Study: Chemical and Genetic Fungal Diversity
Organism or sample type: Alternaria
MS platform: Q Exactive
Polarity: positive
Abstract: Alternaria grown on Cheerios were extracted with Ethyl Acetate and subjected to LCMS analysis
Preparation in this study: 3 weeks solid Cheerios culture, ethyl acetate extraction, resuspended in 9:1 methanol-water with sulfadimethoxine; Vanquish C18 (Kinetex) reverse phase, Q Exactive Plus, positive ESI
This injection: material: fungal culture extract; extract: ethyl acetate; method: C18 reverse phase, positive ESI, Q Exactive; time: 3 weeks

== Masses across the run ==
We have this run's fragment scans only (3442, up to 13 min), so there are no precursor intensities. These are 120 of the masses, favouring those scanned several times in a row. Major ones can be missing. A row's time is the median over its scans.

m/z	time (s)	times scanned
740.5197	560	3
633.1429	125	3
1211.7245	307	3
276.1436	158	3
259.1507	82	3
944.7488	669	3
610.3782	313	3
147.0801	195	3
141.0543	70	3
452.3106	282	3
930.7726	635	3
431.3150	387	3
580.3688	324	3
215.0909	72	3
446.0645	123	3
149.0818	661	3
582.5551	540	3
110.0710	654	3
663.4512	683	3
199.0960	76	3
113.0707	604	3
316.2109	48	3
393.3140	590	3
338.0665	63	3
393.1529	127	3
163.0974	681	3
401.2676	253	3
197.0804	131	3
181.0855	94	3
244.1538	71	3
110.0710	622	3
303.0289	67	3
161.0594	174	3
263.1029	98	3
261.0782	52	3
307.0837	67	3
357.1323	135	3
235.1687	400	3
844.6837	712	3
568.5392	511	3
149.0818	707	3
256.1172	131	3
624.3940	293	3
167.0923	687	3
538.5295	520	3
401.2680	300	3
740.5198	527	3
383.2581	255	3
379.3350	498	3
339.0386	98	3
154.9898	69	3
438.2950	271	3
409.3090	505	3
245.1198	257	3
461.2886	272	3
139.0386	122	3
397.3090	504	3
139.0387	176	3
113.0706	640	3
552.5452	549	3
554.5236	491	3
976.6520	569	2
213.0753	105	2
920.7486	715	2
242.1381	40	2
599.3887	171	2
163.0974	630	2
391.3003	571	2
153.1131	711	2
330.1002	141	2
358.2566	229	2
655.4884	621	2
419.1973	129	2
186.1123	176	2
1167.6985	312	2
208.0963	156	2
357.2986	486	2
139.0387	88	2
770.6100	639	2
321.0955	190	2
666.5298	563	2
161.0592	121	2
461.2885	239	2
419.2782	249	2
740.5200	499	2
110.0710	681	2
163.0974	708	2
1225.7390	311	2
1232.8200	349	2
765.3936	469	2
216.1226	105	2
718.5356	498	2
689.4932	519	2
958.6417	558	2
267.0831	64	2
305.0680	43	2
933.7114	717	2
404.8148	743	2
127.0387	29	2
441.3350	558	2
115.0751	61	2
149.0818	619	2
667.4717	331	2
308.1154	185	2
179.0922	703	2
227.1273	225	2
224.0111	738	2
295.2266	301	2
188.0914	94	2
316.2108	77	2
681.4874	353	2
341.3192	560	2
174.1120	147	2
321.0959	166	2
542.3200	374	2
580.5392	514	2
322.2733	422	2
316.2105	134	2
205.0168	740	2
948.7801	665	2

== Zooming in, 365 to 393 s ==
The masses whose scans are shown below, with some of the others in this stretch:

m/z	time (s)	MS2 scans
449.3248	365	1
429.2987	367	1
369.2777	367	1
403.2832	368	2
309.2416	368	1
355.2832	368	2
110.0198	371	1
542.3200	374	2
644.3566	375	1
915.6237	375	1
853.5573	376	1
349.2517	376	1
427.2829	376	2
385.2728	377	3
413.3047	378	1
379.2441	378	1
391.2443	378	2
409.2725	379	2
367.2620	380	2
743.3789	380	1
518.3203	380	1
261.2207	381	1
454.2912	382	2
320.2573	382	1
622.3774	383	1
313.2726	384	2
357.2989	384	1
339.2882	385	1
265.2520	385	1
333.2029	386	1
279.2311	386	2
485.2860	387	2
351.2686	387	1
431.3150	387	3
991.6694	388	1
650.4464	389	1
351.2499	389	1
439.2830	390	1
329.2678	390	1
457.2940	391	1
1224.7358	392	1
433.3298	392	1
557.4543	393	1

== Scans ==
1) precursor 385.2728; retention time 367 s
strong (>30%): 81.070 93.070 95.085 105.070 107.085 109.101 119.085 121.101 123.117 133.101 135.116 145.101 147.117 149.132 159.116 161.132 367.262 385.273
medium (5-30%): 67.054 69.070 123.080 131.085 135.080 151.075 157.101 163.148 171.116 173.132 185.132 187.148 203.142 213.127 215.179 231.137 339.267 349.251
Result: Fragment formulas: 367.262 C25H35O2+, 119.085 C9H11+, 109.101 C8H13+, 107.085 C8H11+, 95.085 C7H11+, 81.070 C6H9+. Level 2: terpestacin | C25H38O4 | [M+H-H2O]+ | CC1=CCC2(C)C(=O)C(O)=C(C(C)CO)C2CC=C(C)C(O)CCC(C)=CCC1

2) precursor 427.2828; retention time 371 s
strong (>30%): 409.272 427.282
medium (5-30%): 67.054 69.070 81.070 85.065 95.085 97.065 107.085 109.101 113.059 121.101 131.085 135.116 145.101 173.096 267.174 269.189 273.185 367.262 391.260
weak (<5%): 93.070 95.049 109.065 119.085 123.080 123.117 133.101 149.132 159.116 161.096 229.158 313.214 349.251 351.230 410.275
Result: Tentative composition C27H39O4+. Confidence 0.56.

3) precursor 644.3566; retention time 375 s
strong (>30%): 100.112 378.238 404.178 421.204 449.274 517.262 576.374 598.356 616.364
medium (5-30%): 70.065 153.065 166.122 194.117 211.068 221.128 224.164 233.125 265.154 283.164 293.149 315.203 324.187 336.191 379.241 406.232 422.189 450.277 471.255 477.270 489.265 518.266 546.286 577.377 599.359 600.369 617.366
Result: Fragments with one fitting formula: 166.122 C10H16NO+, 153.065 C7H9N2O2+, 100.112 C6H14N+, 70.065 C4H8N+.

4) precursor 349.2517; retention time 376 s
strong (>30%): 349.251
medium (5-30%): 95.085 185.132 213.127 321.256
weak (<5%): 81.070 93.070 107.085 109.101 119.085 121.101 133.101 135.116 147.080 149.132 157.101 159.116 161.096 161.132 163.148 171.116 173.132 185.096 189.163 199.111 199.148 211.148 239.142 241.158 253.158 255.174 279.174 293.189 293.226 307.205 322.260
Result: Assigned ions: 321.256 C24H33+, 213.127 C15H17O+, 185.132 C14H17+, 135.116 C10H15+, 107.085 C8H11+, 95.085 C7H11+. Composition C25H33O+; not identified further. Confidence 0.93.

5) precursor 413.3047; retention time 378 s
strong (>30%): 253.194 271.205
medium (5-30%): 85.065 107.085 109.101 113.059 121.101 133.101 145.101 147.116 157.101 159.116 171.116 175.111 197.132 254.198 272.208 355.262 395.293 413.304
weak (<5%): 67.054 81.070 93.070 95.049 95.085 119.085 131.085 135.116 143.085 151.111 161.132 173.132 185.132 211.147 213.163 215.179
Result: Assigned ions: 271.205 C19H27O+, 253.194 C19H25+, 159.116 C12H15+, 157.101 C12H13+. Composition C27H41O3+; not identified further. Confidence 0.99. Likely class: Steroids and steroid derivatives.

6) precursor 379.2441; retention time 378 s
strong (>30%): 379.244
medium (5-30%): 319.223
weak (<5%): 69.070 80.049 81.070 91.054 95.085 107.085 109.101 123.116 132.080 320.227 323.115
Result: Peaks explained: 319.223 C18H32NaO3+, 81.070 C6H9+. Ion C20H36NaO5+, likely [M+Na]+ of C20H36O5; structure open. Confidence 0.97.

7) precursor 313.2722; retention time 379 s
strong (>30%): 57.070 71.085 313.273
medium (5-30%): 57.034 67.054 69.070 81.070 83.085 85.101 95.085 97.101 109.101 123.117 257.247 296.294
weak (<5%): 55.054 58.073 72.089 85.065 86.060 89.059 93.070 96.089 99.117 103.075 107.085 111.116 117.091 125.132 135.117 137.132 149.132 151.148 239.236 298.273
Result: Assigned ions: 85.101 C6H13+, 71.085 C5H11+, 57.070 C4H9+. Composition C19H37O3+; not identified further. May be an in-source fragment. Confidence 1.00.

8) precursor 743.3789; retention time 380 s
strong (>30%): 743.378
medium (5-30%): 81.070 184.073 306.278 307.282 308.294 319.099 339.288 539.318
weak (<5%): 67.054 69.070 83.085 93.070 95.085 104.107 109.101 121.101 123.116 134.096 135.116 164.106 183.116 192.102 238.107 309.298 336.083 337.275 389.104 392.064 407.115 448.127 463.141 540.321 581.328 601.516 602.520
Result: Fragments with one fitting formula: 104.107 C5H14NO+, 95.085 C7H11+, 81.070 C6H9+, 69.070 C5H9+, 67.054 C5H7+. Commonly read as 104.107 (choline), though other structures fit.

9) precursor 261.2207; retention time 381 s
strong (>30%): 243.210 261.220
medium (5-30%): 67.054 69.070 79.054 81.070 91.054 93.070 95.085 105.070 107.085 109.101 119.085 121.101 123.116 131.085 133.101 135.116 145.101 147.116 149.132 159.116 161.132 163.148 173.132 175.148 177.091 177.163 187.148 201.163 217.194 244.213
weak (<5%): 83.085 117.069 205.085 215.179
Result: Assigned ions: 243.210 C18H27+, 163.148 C12H19+, 135.116 C10H15+. Composition C18H29O+; not identified further. Confidence 1.00.

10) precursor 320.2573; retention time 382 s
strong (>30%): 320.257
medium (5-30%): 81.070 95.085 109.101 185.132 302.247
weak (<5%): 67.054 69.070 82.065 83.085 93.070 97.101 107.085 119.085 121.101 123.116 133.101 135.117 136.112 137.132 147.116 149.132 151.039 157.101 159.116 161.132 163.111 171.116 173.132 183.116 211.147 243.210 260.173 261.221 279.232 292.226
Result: Neutral losses: H2O to 302.247, C2H4 to 292.226. Fragments: 302.247 C20H32NO+, 109.101 C8H13+, 95.085 C7H11+, 81.070 C6H9+. Composition C20H34NO2+; not identified further. Confidence 0.97.

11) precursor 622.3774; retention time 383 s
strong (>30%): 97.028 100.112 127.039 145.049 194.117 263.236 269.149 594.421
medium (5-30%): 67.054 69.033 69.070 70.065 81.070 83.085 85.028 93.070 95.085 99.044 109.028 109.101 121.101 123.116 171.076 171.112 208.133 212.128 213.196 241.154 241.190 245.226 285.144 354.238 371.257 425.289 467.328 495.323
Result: Tentative composition C30H56NO12+. This scan alone may not settle the call. Confidence 0.90.

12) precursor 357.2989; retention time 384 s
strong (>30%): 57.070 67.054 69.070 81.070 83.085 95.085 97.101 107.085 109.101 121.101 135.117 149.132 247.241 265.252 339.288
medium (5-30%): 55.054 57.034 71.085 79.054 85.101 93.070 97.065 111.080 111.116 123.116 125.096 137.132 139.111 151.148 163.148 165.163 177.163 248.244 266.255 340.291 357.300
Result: Assigned ions: 339.288 C21H39O3+, 265.252 C18H33O+, 247.241 C18H31+, 135.117 C10H15+, 95.085 C7H11+, 83.085 C6H11+. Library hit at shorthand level: MG 18:1 | C21H40O4 | [M+H]+.

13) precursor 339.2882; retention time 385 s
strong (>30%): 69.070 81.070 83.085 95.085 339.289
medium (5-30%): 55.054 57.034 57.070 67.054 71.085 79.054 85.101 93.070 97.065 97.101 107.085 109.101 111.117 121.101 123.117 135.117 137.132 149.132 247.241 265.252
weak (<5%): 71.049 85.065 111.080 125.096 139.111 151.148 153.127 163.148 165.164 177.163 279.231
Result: Peaks explained: 95.085 C7H11+, 83.085 C6H11+, 81.070 C6H9+, 69.070 C5H9+. Composition C21H39O3+; not identified further. Confidence 1.00. Likely class: Glycerolipids.

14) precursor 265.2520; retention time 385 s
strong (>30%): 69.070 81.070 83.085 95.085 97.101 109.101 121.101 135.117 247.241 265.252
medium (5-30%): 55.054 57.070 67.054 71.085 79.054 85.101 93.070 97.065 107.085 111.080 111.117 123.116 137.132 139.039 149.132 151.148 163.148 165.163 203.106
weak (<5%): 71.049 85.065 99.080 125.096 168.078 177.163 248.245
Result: Assigned ions: 247.241 C18H31+, 135.117 C10H15+, 95.085 C7H11+, 83.085 C6H11+, 81.070 C6H9+, 69.070 C5H9+. Composition C18H33O+; not identified further. Confidence 1.00. Likely class: Fatty Acyls.

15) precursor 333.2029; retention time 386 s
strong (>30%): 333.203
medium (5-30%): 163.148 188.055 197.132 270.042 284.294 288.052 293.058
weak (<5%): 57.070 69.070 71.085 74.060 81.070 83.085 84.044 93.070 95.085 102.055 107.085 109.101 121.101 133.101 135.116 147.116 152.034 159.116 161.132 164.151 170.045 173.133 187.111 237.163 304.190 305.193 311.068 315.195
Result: Tentative composition C18H30NaO4+. This scan alone may not settle the call.

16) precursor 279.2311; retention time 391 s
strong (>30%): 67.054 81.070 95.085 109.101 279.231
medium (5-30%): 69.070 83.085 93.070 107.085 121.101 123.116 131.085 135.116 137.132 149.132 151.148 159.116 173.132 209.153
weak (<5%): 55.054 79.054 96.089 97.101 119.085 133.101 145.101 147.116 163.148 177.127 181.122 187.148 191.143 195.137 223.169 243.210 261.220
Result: Fragment formulas: 95.085 C7H11+, 81.070 C6H9+. Composition C18H31O2+; not identified further. Confidence 1.00. Likely class: Fatty Acyls.

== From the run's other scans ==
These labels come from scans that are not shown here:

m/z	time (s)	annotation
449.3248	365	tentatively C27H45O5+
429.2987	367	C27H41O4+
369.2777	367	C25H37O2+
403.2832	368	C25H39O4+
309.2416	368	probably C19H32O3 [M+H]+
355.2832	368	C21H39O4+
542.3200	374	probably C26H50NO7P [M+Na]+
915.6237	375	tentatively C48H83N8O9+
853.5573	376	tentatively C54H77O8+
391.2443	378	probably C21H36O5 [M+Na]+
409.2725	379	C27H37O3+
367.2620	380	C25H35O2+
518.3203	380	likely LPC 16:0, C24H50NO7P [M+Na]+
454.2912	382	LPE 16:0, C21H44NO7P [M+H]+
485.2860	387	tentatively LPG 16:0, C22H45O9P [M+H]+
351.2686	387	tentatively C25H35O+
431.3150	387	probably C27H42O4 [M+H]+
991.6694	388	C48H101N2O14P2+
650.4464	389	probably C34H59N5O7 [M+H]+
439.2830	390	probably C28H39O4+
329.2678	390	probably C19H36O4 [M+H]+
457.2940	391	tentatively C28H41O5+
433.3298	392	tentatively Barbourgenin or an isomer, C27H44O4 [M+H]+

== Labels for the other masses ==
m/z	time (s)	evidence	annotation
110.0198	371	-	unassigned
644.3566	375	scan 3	unassigned
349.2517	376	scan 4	C25H33O+
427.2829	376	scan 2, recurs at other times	tentatively C27H39O4+ (perhaps background, or a peak's tail)
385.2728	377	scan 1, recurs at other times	putatively terpestacin, C25H38O4 [M+H-H2O]+ (perhaps background, or a peak's tail)
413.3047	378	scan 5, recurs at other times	C27H41O3+ (perhaps background, or a peak's tail)
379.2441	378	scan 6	probably C20H36O5 [M+Na]+
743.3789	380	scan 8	unassigned
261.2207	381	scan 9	C18H29O+
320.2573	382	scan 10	C20H34NO2+
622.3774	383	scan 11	tentatively C30H56NO12+
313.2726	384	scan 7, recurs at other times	C19H37O3+ (perhaps background, or a peak's tail)
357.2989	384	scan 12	putatively MG 18:1, C21H40O4 [M+H]+
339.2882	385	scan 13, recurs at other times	C21H39O3+ (perhaps background, or a peak's tail)
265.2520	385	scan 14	C18H33O+
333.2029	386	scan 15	tentatively C18H30NaO4+
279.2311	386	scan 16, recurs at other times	C18H31O2+ (perhaps background, or a peak's tail)
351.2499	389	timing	probably [M+Na]+ of the molecule that gives 329.2678 (C19H36O4)
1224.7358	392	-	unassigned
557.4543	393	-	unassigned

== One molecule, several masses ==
- At 390 s, 2 masses probably come from one molecule, C19H36O4: 329.2678 [M+H]+ and 351.2499 [M+Na]+.